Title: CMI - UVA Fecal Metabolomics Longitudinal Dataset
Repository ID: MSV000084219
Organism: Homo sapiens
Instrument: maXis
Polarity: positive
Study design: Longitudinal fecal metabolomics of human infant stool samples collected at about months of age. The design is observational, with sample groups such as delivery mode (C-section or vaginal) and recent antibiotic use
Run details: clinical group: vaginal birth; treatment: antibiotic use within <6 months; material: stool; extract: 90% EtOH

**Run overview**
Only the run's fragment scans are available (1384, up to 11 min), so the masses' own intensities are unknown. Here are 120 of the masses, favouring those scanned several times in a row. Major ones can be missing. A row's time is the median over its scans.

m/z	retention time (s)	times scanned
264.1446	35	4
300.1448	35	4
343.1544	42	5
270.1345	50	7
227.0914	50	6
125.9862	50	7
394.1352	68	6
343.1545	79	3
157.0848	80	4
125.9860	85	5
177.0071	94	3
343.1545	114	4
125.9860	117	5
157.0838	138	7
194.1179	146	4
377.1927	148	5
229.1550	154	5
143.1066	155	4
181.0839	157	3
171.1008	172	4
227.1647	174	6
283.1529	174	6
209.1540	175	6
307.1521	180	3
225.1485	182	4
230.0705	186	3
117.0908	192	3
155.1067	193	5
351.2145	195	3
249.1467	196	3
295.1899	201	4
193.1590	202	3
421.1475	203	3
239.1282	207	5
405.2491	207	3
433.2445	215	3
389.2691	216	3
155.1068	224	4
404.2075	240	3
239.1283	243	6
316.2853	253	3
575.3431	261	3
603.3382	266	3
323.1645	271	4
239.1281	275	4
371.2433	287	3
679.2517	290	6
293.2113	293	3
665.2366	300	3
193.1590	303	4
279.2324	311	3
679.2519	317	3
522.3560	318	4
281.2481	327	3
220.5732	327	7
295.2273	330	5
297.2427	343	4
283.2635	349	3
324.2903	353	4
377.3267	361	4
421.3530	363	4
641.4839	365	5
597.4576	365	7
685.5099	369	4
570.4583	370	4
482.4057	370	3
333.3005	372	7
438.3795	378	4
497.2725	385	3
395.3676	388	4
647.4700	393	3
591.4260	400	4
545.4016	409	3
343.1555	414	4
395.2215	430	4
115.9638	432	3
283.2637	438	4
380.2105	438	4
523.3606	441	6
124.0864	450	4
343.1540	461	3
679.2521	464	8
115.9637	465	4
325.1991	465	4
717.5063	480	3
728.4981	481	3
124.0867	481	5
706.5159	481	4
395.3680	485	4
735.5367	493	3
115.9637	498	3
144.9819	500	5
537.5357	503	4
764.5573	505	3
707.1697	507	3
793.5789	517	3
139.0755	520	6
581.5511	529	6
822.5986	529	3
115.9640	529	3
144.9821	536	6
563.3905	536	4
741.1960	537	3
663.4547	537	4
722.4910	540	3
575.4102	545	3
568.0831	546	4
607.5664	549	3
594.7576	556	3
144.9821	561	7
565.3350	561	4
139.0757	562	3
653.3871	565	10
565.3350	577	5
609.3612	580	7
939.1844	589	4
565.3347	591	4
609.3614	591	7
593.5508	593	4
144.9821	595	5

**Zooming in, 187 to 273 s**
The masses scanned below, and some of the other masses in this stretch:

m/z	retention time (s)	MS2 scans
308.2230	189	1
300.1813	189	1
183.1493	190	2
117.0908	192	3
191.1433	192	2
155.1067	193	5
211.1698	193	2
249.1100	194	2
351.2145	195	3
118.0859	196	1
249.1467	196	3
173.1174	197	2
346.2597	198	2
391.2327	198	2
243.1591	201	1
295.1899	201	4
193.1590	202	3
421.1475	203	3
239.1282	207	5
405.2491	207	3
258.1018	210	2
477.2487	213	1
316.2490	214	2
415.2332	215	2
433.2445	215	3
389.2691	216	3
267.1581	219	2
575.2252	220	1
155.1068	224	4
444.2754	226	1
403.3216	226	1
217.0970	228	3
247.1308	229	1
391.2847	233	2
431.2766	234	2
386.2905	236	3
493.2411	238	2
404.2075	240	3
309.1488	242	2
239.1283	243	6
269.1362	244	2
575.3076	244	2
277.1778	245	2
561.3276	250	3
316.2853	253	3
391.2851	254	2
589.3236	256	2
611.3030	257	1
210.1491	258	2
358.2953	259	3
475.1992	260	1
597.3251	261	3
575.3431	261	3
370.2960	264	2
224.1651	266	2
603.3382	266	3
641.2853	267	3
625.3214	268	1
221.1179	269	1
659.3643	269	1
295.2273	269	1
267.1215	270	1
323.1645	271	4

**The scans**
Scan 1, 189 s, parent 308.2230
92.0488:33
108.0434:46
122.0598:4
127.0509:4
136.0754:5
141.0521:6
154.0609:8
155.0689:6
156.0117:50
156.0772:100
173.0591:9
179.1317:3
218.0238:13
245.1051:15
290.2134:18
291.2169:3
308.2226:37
Likely formula C18H29NO3 ([M+H]+, ion C18H30NO3+). Confidence 0.93.
Fragment ions:
- 92.0488 C6H6N+
- 108.0434 C6H6NO+
- 136.0754 C8H10NO+
- 155.0689 C8H11O3+
- 308.2226 precursor

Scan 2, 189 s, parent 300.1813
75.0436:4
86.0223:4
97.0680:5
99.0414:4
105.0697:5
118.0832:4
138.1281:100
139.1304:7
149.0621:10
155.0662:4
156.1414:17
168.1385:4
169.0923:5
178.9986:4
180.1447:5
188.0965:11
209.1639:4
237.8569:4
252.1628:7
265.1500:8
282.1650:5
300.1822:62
Tentative composition C15H26NO5+. Confidence 0.83.
Fragment ions:
- 105.0697 C8H9+
- 138.1281 C9H16N+
- 300.1822 precursor

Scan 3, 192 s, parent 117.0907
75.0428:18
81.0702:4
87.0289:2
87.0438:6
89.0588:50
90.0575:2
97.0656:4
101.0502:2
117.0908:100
Likely formula C6H12O2 ([M+H]+, ion C6H13O2+). Confidence 0.98. Class: Fatty Acyls.
Fragment ions:
- 81.0702 C6H9+ (2 H2O lost)
- 87.0438 C4H7O2+ (C2H6 lost)
- 89.0588 C4H9O2+ (C2H4 lost)
- 117.0908 precursor
Structure candidates for C6H12O2 [M+H]+, most likely first:
- hexanoate, CCCCCC(=O)O (37%)
- 4-Methylvaleric acid, CC(C)CCC(=O)O (7%)
- 2-Methylvaleric Acid, CCCC(C)C(=O)O (4%)
- 2,2-dimethylbutyric acid, CCC(C)(C)C(=O)O (3%)
- 2-ethylbutyric acid, CCC(CC)C(=O)O (3%)
- not listed (46%)

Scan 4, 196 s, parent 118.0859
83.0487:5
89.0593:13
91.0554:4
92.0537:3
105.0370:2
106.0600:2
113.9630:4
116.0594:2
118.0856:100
Composition C5H12NO2+; not identified further. Confidence 0.97.
Fragment ions:
- 83.0487 C5H7O+ (H2O + NH3 lost)
- 89.0593 C4H9O2+ (CH3N lost)
- 118.0856 precursor

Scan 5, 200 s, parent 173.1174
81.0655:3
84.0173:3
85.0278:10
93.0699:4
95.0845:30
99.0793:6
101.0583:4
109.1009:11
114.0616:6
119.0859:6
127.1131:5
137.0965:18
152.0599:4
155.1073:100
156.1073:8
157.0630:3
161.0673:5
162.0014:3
Likely formula C9H16O3 ([M+H]+, ion C9H17O3+). Confidence 0.93.
Fragment ions:
- 85.0278 C4H5O2+ (C5H12O lost)
- 95.0845 C7H11+ (C2H6O3 lost)
- 99.0793 C6H11O+ (C3H6O2 lost)
- 109.1009 C8H13+ (CH2O2 + H2O lost)
- 119.0859 C9H11+ (3 H2O lost)
- 137.0965 C9H13O+ (2 H2O lost)
- 155.1073 C9H15O2+ (H2O lost)
Structure candidates for C9H16O3 [M+H]+, most likely first:
- 4-oxononanoic acid, CCCCCC(=O)CCC(=O)O (20%)
- 6-(2-hydroxybutyl)oxan-2-one, CCC(O)CC1CCCC(=O)O1 (6%)
- not listed (74%)

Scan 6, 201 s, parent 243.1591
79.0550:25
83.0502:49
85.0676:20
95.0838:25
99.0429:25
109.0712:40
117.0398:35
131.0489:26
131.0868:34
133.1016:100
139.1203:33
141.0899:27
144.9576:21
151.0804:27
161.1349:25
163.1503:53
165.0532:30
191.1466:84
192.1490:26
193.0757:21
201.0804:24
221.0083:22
Tentative composition C13H23O4+. Much of the strong signal is not assigned to this ion.

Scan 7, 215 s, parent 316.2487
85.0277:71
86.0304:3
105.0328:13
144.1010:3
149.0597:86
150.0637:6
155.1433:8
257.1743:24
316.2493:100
CAR 10:0, C17H33NO4, [M+H]+; acylcarnitine by its class-specific fragments.
Fragment ions:
- 85.0277 C4H5O2+
- 105.0328 C7H5O+
- 149.0597 C9H9O2+
- 155.1433 C10H19O+
- 257.1743 C14H25O4+ (C3H9N lost)
- 316.2493 precursor

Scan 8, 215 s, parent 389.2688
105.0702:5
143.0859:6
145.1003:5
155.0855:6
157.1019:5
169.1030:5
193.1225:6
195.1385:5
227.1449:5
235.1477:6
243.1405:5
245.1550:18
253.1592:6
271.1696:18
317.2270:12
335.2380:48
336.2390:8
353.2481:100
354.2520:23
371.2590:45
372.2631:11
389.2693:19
Composition C24H37O4+; not identified further. Confidence 1.00. Class: Steroids and steroid derivatives.
Fragment ions:
- 105.0702 C8H9+
- 143.0859 C11H11+
- 145.1003 C11H13+
- 155.0855 C12H11+
- 157.1019 C12H13+
- 193.1225 C12H17O2+
- 195.1385 C12H19O2+
- 271.1696 C18H23O2+
- 317.2270 C24H29+
- 335.2380 C24H31O+ (3 H2O lost)
- 353.2481 C24H33O2+ (2 H2O lost)
- 371.2590 C24H35O3+ (H2O lost)
- 389.2693 precursor

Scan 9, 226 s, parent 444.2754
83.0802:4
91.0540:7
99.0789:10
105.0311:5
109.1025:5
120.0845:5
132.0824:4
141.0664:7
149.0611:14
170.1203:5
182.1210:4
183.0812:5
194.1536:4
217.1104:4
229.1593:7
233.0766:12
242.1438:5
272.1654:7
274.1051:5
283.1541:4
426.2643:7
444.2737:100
Tentative composition C26H38NO5+.

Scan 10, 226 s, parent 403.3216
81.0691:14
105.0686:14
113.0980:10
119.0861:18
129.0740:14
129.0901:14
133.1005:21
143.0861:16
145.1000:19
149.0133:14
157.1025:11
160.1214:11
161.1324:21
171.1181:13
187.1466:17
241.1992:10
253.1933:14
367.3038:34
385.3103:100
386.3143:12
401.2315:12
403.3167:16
Composition C26H43O3+; not identified further. Confidence 0.99.
Fragment ions:
- 81.0691 C6H9+
- 119.0861 C9H11+
- 129.0901 C7H13O2+
- 133.1005 C10H13+
- 143.0861 C11H11+
- 145.1000 C11H13+
- 161.1324 C12H17+
- 187.1466 C14H19+
- 385.3103 C26H41O2+ (H2O lost)
- 403.3167 precursor

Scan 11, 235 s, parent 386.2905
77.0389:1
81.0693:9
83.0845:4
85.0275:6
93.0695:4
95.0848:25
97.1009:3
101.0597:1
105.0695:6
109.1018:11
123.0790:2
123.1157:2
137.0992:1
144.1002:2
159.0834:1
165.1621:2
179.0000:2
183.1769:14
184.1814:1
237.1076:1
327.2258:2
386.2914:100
Composition C21H40NO5+; not identified further. Confidence 1.00.
Fragment ions:
- 77.0389 C6H5+
- 81.0693 C6H9+
- 83.0845 C6H11+
- 85.0275 C4H5O2+
- 93.0695 C7H9+
- 95.0848 C7H11+
- 97.1009 C7H13+
- 101.0597 C5H9O2+
- 105.0695 C8H9+
- 109.1018 C8H13+
- 123.1157 C9H15+
- 386.2914 precursor

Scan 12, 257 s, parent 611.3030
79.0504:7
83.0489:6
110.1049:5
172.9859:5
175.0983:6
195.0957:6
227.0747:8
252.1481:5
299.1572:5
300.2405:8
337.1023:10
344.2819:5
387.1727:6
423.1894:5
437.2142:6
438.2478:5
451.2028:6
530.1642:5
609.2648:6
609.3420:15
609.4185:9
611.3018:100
Composition C29H48NaO12+; not identified further. Another ion of the same compound would help confirm this.

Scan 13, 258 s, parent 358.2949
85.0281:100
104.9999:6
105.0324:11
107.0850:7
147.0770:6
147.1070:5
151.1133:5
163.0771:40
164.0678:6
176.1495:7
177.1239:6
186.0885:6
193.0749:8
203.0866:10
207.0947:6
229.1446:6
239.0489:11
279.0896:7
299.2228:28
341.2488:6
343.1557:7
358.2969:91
Tentative composition C20H40NO4+. Confidence 0.58.
Fragment ions:
- 85.0281 C4H5O2+
- 105.0324 C7H5O+
- 107.0850 C8H11+
- 229.1446 C12H21O4+
- 299.2228 C17H31O4+ (C3H9N lost)
- 358.2969 precursor

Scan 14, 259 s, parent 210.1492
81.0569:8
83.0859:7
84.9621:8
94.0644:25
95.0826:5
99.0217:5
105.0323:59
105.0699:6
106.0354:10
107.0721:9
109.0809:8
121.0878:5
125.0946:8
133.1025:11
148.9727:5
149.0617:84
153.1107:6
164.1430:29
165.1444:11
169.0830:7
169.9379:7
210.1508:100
Mass differences fit CH2O2 to 164.1430. By mass alone: 164.1430 C11H18N+, 105.0699 C8H9+, 94.0644 C6H8N+, 83.0859 C6H11+. Formula: undetermined. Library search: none.

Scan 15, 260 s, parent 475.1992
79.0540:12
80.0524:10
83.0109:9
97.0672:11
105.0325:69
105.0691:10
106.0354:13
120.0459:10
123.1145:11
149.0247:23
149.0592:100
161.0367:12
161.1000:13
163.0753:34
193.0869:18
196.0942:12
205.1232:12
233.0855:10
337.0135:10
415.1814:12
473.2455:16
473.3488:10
By mass alone: 105.0691 C8H9+, 79.0540 C6H7+. Formula: undetermined. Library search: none.

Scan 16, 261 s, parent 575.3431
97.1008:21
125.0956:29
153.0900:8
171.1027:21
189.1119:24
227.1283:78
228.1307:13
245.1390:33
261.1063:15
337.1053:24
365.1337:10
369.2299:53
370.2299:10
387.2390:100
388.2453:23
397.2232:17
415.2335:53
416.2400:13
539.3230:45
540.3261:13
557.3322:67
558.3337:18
Tentative composition C29H51O11+.
Fragment ions:
- 97.1008 C7H13+
- 125.0956 C8H13O+
- 153.0900 C9H13O2+
- 189.1119 C9H17O4+
- 227.1283 C12H19O4+
- 245.1390 C12H21O5+
- 387.2390 C20H35O7+
- 397.2232 C21H33O7+
- 415.2335 C21H35O8+
- 416.2400 C21H36O8+•
- 539.3230 C29H47O9+ (2 H2O lost)
- 557.3322 C29H49O10+ (H2O lost)

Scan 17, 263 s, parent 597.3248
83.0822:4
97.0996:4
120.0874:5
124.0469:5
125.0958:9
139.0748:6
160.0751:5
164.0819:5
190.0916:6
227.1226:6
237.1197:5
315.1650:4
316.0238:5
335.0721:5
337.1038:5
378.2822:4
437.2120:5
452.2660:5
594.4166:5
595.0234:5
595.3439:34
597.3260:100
Tentative composition C29H50NaO11+. Another ion of the same compound would help confirm this.

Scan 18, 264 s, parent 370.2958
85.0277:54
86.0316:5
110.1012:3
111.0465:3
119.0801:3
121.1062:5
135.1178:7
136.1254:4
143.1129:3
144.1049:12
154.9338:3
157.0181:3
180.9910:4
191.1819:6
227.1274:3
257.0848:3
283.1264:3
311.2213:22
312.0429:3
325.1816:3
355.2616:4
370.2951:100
Composition C21H40NO4+; not identified further. Confidence 0.99.
Fragment ions:
- 85.0277 C4H5O2+
- 227.1274 C12H19O4+
- 311.2213 C18H31O4+ (C3H9N lost)
- 370.2951 precursor

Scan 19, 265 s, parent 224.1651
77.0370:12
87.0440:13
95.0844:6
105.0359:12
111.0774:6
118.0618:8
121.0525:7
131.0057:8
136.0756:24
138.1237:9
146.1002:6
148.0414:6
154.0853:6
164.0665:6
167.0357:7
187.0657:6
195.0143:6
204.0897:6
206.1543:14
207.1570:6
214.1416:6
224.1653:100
Likely formula C13H21NO2 ([M+H]+, ion C13H22NO2+).

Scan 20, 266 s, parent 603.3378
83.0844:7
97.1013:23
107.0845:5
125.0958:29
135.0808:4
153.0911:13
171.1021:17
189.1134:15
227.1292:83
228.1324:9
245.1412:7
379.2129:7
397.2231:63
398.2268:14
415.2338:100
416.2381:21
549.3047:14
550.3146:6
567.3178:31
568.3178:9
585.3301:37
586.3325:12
Tentative composition C30H51O12+.
Fragment ions:
- 83.0844 C6H11+
- 97.1013 C7H13+
- 107.0845 C8H11+
- 125.0958 C8H13O+
- 135.0808 C9H11O+
- 153.0911 C9H13O2+
- 171.1021 C9H15O3+
- 379.2129 C21H31O6+
- 397.2231 C21H33O7+
- 415.2338 C21H35O8+
- 549.3047 C30H45O9+ (3 H2O lost)
- 567.3178 C30H47O10+ (2 H2O lost)

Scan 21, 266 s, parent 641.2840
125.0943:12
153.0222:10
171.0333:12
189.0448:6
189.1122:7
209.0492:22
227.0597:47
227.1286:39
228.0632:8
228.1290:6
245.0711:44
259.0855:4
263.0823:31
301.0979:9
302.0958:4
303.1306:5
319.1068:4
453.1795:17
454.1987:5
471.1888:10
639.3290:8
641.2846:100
Formula: undetermined. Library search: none.

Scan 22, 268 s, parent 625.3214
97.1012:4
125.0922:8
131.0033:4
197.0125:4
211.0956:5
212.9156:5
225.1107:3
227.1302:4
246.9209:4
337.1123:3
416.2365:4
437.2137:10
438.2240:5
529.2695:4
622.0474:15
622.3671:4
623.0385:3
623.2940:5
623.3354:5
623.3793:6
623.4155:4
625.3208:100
Tentative composition C30H50NaO12+. A better scan would help confirm this.

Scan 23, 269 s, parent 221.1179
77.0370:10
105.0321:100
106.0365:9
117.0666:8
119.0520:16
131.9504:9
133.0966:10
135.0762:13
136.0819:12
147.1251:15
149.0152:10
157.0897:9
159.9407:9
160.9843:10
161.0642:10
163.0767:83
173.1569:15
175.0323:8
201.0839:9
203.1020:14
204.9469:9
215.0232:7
Tentative composition C13H17O3+. Another ion of the same compound would help confirm this.

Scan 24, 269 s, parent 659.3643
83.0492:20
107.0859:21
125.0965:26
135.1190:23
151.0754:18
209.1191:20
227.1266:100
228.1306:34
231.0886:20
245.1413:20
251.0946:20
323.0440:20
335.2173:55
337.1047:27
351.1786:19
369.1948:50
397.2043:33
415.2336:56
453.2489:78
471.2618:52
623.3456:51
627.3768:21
Tentative composition C33H55O13+. A better scan would help confirm this.

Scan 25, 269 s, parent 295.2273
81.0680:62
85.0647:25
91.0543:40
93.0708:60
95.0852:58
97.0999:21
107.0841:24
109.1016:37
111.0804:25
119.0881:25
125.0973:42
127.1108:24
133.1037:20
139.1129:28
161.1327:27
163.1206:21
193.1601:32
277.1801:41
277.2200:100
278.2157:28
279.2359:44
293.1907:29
Composition C18H31O3+; not identified further.

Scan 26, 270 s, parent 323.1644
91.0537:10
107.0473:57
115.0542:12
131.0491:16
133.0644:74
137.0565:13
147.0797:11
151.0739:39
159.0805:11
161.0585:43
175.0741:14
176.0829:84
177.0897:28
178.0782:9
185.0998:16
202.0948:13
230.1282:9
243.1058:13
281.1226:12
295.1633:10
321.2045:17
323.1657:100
Composition C21H23O3+; not identified further. Confidence 0.94.
Fragment ions:
- 91.0537 C7H7+
- 115.0542 C9H7+
- 131.0491 C9H7O+
- 133.0644 C9H9O+
- 147.0797 C10H11O+
- 159.0805 C11H11O+
- 161.0585 C10H9O2+
- 175.0741 C11H11O2+
- 176.0829 C11H12O2+•
- 177.0897 C11H13O2+
- 178.0782 C14H10+•
- 323.1657 precursor

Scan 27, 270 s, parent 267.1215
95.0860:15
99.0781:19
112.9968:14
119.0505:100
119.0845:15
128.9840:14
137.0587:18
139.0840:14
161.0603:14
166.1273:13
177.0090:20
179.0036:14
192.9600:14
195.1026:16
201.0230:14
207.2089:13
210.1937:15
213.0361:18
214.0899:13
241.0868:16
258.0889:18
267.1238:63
Tentative composition C14H19O5+. A better scan would help confirm this. Much of the strong signal is not assigned to this ion.

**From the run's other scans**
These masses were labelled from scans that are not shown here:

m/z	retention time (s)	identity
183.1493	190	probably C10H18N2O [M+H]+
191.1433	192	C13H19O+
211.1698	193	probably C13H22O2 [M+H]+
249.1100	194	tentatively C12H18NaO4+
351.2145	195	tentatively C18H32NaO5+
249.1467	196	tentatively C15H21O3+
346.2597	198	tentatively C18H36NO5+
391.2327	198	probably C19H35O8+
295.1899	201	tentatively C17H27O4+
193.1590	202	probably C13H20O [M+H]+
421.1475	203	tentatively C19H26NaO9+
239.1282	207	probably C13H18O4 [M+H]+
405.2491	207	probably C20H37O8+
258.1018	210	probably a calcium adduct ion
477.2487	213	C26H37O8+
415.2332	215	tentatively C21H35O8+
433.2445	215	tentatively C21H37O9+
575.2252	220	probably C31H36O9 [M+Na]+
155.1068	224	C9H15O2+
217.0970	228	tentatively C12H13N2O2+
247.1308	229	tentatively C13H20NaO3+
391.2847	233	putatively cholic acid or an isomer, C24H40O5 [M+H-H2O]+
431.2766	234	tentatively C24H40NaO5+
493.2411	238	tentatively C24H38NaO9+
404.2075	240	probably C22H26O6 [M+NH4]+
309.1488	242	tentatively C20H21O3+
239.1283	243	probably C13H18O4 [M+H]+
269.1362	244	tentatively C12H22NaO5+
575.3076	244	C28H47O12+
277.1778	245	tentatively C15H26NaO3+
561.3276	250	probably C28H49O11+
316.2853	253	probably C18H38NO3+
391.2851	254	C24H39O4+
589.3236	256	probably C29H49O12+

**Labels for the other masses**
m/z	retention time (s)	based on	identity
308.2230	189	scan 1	probably C18H29NO3 [M+H]+
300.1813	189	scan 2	tentatively C15H26NO5+
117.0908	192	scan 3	probably C6H12O2 [M+H]+
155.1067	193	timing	probably [M+H-H2O]+ of the molecule that gives 173.1174 (C9H16O3)
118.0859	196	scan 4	C5H12NO2+
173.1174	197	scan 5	probably C9H16O3 [M+H]+
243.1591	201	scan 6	tentatively C13H23O4+ (the spectrum may be mixed)
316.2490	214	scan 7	CAR 10:0, C17H33NO4 [M+H]+
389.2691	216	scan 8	C24H37O4+
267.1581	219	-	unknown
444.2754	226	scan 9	tentatively C26H38NO5+
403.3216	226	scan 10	C26H43O3+
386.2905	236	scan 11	C21H40NO5+
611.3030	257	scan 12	probably C29H48NaO12+
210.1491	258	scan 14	unknown
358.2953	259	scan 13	tentatively C20H40NO4+
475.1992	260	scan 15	unknown
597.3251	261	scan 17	tentatively C29H50NaO11+
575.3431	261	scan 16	tentatively C29H51O11+
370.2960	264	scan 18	C21H40NO4+
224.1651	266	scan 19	probably C13H21NO2 [M+H]+
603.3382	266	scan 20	tentatively C30H51O12+
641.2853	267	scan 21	unknown
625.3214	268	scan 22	tentatively C30H50NaO12+
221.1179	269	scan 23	tentatively C13H17O3+
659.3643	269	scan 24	tentatively C33H55O13+
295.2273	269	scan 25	probably C18H31O3+
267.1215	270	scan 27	tentatively C14H19O5+ (the spectrum may be mixed)
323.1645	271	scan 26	C21H23O3+

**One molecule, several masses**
- At 197 s, 2 masses probably come from one molecule, C9H16O3: 173.1174 [M+H]+ and 155.1067 [M+H-H2O]+.